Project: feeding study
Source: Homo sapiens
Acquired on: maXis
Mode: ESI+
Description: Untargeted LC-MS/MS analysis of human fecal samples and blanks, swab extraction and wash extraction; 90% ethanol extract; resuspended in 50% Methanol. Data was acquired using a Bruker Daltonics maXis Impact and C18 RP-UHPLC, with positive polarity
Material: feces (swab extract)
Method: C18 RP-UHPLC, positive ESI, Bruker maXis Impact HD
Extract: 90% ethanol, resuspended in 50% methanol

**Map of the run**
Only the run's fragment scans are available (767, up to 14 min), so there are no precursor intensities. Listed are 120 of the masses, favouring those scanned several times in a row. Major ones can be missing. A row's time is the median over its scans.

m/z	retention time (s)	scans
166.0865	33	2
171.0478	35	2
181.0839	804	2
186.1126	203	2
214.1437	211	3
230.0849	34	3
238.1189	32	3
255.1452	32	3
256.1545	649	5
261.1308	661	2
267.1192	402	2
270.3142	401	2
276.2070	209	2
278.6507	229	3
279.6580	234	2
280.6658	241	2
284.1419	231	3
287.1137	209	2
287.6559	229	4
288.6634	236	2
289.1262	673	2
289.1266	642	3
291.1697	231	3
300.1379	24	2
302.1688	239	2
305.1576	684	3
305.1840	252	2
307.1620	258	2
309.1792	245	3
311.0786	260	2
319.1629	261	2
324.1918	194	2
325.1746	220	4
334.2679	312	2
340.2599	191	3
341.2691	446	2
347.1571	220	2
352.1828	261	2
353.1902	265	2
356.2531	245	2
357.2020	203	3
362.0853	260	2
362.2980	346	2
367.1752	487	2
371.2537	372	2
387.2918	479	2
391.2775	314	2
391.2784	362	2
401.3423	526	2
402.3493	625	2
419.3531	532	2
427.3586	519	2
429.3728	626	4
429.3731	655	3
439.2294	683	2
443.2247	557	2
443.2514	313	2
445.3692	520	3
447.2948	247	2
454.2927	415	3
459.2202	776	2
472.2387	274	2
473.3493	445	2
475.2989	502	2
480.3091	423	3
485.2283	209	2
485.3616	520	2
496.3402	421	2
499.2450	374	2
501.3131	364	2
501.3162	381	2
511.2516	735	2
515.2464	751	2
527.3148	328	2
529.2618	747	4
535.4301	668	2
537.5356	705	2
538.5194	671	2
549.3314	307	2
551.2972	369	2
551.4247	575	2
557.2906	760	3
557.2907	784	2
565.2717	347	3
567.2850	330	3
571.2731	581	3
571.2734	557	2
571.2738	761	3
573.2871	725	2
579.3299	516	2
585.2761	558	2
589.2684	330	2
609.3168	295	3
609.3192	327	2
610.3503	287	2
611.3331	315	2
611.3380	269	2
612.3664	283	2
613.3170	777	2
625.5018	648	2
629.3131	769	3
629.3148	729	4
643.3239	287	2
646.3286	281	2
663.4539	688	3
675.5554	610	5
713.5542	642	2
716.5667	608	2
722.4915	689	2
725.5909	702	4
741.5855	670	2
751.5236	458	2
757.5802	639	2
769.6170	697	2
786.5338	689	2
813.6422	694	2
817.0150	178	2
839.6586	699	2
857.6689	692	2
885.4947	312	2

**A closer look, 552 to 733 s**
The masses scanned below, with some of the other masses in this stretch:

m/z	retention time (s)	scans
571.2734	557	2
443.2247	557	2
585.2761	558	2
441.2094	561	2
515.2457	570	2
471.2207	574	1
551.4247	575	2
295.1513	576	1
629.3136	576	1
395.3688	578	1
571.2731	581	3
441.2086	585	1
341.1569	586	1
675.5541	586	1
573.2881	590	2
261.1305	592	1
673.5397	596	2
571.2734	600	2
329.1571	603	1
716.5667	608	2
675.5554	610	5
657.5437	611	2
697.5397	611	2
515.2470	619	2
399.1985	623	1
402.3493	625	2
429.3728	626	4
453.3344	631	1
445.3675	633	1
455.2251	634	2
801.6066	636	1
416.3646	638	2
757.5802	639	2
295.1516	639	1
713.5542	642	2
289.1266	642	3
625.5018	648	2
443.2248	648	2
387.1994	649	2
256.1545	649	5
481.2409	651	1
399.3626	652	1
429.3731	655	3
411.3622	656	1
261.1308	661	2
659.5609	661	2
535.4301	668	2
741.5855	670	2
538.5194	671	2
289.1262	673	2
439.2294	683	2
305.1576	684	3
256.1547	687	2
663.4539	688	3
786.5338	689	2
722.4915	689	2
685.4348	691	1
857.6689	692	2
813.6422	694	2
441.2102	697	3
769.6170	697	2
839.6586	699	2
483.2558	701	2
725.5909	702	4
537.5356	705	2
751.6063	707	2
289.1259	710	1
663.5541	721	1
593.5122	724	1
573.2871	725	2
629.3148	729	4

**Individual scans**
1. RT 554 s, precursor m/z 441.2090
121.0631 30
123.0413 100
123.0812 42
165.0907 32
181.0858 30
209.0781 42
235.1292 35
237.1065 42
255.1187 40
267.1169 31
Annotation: Unknown.

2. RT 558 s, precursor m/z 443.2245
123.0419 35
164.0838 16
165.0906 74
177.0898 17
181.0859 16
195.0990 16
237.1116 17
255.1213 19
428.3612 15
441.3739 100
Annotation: Best ion formula, uncertain: C20H36NaO9+. This scan alone may not settle the call.
Assigned peaks: 195.0990 = C9H16NaO3+

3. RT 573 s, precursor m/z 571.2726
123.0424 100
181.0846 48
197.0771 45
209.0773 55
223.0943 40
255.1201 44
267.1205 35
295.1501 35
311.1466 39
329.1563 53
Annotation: Formula candidates: C26H44NaO12+, score 0.13.

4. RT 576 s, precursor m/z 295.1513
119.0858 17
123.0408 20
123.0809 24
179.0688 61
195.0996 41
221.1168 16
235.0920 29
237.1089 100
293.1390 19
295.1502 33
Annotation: Formula candidates: C14H22F3O3+, score 0.09; C14H24NaO5+, score 0.09.

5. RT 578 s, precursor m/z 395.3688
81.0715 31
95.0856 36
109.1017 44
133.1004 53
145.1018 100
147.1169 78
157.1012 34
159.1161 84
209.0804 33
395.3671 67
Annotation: Likely formula C29H50O2 ([M+H-2H2O]+, ion C29H47+). Likely class: Steroids and steroid derivatives.
Candidates for C29H50O2 [M+H-2H2O]+, with the chance of each: Ikshusterol, CCC(CCC(C)C1CCC2C3C(O)C=C4CC(O)CCC4(C)C3CCC12C)C(C)C (0.13); other (0.87)
Assigned peaks: 81.0715 = C6H9+; 95.0856 = C7H11+; 109.1017 = C8H13+; 133.1004 = C10H13+; 145.1018 = C11H13+; 147.1169 = C11H15+; 157.1012 = C12H13+; 159.1161 = C12H15+; 395.3671 = precursor

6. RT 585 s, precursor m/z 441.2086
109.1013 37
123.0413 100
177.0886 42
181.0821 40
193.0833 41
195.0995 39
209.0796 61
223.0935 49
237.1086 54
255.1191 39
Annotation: Best ion formula, uncertain: C20H34NaO9+. This scan alone may not settle the call.
Assigned peaks: 109.1013 = C8H13+; 177.0886 = C9H14NaO2+; 181.0821 = C8H14NaO3+; 193.0833 = C9H14NaO3+; 195.0995 = C9H16NaO3+; 223.0935 = C10H16NaO4+; 237.1086 = C11H18NaO4+; 255.1191 = C11H20NaO5+

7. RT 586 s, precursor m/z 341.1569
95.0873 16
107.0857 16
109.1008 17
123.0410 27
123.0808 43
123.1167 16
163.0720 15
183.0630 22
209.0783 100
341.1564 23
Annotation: Best ion formula, uncertain: C17H25O7+. This scan alone may not settle the call. Much of the strong signal is not assigned to this ion.

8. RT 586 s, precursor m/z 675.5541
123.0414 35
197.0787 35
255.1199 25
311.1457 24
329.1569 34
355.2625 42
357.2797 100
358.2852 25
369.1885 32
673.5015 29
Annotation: Best ion formula, uncertain: C42H75O6+. This scan alone may not settle the call.

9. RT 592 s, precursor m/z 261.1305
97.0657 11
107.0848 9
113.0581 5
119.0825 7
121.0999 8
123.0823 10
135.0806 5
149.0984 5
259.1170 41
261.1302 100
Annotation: Formula candidates: C16H21OS+, score 0.57. If C16H21OS+: peaks explained: 135.0806 C9H11O+, 121.0999 C9H13+, 107.0848 C8H11+, 97.0657 C6H9O+.

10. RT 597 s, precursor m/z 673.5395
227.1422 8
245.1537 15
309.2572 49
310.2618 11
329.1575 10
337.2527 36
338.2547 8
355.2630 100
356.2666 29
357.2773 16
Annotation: Likely formula C42H72O6 ([M+H]+, ion C42H73O6+). Likely class: Steroids and steroid derivatives.
Candidates for C42H72O6 [M+H]+, with the chance of each: CCCCCCC(O)CCCCCCCCCCC(=O)OC1CCC2(C)C(CCC3C2CC(=O)C2(C)C(C(C)CCC(=O)O)CCC32)C1 (in silico) (0.09); CCCCCCCCC=CCCCCCCCC(=O)OC1CCC2(C)C(C1)CC(O)C1C2CC(O)C2(C)C(C(C)CCC(=O)O)CCC12 (0.07); other (0.84)
Assigned peaks: 227.1422 = C16H19O+; 245.1537 = C16H21O2+; 309.2572 = C23H33+; 337.2527 = C24H33O+; 355.2630 = C24H35O2+; 357.2773 = C24H37O2+

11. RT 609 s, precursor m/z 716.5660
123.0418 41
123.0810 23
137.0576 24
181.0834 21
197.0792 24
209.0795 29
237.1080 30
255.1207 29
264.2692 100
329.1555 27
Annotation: Best ion formula, uncertain: C40H78NO9+.

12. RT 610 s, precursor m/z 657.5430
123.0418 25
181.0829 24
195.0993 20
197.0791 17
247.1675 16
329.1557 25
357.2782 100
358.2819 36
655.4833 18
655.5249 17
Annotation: Best ion formula, uncertain: C42H73O5+. This ion alone may not settle the call.

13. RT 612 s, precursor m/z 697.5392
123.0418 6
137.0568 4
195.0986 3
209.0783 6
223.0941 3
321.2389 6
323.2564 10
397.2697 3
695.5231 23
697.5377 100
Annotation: Likely formula C42H74O6 ([M+Na]+, ion C42H74NaO6+). Likely class: Steroids and steroid derivatives. This ion alone may not settle the call.
Assigned peaks: 137.0568 = C6H10NaO2+; 195.0986 = C9H16NaO3+; 223.0941 = C10H16NaO4+; 321.2389 = C18H34NaO3+; 397.2697 = C24H38NaO3+; 697.5377 = precursor

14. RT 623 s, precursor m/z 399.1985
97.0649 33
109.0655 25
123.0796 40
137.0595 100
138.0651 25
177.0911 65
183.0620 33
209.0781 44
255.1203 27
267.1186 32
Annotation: Best ion formula, uncertain: C18H32NaO8+. This ion alone may not settle the call.
Assigned peaks: 97.0649 = C6H9O+; 109.0655 = C7H9O+; 183.0620 = C7H12NaO4+; 255.1203 = C11H20NaO5+; 267.1186 = C12H20NaO5+

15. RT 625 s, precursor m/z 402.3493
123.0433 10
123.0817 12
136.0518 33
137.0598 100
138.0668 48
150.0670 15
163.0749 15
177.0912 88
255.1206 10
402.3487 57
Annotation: Formula candidates: C25H44N3O+, score 0.26.

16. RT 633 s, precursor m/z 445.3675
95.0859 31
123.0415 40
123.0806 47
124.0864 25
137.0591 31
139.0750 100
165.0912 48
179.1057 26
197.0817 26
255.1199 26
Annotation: Formula candidates: C24H49N2O5+, score 0.11.

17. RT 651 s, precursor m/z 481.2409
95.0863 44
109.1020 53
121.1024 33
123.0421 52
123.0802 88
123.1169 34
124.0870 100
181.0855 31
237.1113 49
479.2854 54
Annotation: Fragments with one fitting formula: 121.1024 C9H13+, 95.0863 C7H11+.

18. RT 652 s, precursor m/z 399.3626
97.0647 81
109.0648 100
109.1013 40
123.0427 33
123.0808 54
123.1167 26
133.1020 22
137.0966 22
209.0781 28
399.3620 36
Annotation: Likely formula C28H46O ([M+H]+, ion C28H47O+).
Candidates for C28H46O [M+H]+, with the chance of each: campest-4-en-3-one, CC(C)C(C)CCC(C)C1CCC2C3CCC4=CC(=O)CCC4(C)C3CCC12C (0.25); CC(C)CCCC(C)C1CCC2C3C(C)CC4=CC(=O)CCC4(C)C3CCC12C (0.14); CCC(C)CCCC(C)C1CCC2C3CCC4=CC(=O)CCC4(C)C3CCC12C (0.10); CC(C)CCCC(C)C1CCC2(C)C3CCC4=CC(=O)CCC4(C)C3CCC12C (0.06); other (0.45)
Assigned peaks: 97.0647 = C6H9O+; 109.0648 = C7H9O+; 109.1013 = C8H13+; 123.1167 = C9H15+; 133.1020 = C10H13+; 137.0966 = C9H13O+; 399.3620 = precursor

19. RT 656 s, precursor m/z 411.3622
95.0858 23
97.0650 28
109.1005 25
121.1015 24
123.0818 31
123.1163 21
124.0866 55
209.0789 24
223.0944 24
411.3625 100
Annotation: Composition C29H47O+; not identified further. This ion alone may not settle the call.

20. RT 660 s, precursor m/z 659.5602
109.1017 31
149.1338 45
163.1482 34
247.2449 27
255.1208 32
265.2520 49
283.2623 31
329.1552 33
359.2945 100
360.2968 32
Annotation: Likely formula C42H74O5 ([M+H]+, ion C42H75O5+).
Assigned peaks: 109.1017 = C8H13+; 149.1338 = C11H17+; 163.1482 = C12H19+; 247.2449 = C18H31+; 255.1208 = C13H19O5+; 265.2520 = C18H33O+; 283.2623 = C18H35O2+; 359.2945 = C24H39O2+

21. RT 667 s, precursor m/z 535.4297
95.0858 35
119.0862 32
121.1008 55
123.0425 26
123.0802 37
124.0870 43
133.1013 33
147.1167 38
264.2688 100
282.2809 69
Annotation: Formula candidates: C28H59N2O7+, score 0.17.

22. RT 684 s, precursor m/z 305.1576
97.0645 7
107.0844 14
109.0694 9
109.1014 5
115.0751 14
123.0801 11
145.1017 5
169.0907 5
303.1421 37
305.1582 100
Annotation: Formula candidates: C12H26NaO7+, score 0.13.

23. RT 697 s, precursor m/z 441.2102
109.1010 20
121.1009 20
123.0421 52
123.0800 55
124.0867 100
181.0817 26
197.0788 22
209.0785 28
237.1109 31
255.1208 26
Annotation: No annotation.

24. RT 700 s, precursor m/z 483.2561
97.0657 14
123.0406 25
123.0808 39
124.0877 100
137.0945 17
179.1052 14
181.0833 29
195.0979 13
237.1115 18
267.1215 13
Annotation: Formula candidates: C20H39N2O11+, score 0.13.

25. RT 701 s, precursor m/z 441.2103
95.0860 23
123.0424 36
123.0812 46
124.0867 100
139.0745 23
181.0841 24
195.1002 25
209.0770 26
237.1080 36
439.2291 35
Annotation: Formula candidates: C20H34NaO9+, score 0.13.

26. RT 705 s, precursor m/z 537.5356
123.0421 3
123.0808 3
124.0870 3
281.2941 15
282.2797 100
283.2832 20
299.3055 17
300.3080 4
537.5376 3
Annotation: [M+H]+ of C34H68N2O2; a weak lead is N-[2-(hexadecanoylamino)ethyl]hexadecanamide, CCCCCCCCCCCCCCCC(=O)NCCNC(=O)CCCCCCCCCCCCCCC or something close to it. Likely class: Fatty Acyls.
Assigned peaks: 281.2941 = C18H37N2+; 282.2797 = C18H36NO+; 299.3055 = C18H39N2O+; 537.5376 = precursor

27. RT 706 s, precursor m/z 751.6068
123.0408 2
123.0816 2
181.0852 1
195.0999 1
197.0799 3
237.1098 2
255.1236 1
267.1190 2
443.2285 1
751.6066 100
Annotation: Formula candidates: C43H84NaO8+, score 0.14.

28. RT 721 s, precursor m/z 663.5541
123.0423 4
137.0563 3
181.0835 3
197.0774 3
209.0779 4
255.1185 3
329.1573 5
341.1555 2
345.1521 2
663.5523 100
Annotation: Formula candidates: C39H76NaO6+, score 0.09.

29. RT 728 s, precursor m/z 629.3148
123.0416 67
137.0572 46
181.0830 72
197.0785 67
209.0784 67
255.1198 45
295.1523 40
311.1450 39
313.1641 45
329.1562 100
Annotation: Formula candidates: C29H50NaO13+, score 0.12.

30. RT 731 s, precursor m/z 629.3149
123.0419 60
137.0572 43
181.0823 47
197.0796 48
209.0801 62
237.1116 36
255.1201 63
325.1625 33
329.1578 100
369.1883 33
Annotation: Formula candidates: C29H50NaO13+, score 0.12.

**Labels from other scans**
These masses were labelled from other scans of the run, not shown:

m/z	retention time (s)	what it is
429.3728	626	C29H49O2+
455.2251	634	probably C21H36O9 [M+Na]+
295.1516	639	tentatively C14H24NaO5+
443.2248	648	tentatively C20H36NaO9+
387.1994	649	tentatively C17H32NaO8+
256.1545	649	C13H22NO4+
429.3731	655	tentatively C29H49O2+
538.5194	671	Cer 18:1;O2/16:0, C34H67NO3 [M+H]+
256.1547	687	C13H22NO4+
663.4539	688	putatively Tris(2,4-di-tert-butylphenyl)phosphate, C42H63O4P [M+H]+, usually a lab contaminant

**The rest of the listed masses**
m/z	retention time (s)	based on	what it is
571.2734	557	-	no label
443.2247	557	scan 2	tentatively C20H36NaO9+
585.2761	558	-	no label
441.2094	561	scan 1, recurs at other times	no label (perhaps background, or a peak's tail)
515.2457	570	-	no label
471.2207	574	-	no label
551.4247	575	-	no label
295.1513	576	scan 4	no label
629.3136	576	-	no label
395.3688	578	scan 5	probably C29H50O2 [M+H-2H2O]+
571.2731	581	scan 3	no label
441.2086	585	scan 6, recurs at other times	tentatively C20H34NaO9+ (perhaps background, or a peak's tail)
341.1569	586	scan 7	tentatively C17H25O7+ (the spectrum may be mixed)
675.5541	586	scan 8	tentatively C42H75O6+
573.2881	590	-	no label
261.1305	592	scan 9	no label
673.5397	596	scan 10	probably C42H72O6 [M+H]+
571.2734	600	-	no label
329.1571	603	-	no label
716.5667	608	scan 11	tentatively C40H78NO9+
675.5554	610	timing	probably [M+H]+ of the molecule that gives 697.5397 (C42H74O6)
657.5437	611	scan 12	tentatively C42H73O5+
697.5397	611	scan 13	probably C42H74O6 [M+Na]+
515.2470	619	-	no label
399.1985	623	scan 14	tentatively C18H32NaO8+
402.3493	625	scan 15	no label
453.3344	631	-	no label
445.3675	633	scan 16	no label
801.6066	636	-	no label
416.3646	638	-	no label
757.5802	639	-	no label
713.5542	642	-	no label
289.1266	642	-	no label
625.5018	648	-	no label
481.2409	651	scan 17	no label
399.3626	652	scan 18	probably C28H46O [M+H]+
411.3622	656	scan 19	probably C29H47O+
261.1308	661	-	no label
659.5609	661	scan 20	probably C42H74O5 [M+H]+
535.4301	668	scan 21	no label
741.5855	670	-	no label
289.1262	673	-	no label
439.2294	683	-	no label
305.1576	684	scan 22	no label
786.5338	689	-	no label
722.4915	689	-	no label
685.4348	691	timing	probably [M+Na]+ of the molecule that gives 663.4539 (putatively Tris(2,4-di-tert-butylphenyl)phosphate), usually a lab contaminant
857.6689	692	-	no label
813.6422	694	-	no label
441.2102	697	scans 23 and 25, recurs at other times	no label (perhaps background, or a peak's tail)
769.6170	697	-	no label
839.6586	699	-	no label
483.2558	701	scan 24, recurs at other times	no label (perhaps background, or a peak's tail)
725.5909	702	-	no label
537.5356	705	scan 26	tentatively N-[2-(hexadecanoylamino)ethyl]hexadecanamide or an isomer, C34H68N2O2 [M+H]+, usually a lab contaminant
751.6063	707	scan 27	no label
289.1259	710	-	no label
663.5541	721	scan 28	no label
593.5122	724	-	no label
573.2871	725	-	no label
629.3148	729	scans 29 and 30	no label

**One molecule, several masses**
- At 611 s, 2 masses probably come from one molecule, C42H74O6: 697.5397 [M+Na]+ and 675.5554 [M+H]+.
- At 688 s, 2 masses probably come from one molecule, putatively Tris(2,4-di-tert-butylphenyl)phosphate (C42H63O4P), usually a lab contaminant: 663.4539 [M+H]+ and 685.4348 [M+Na]+.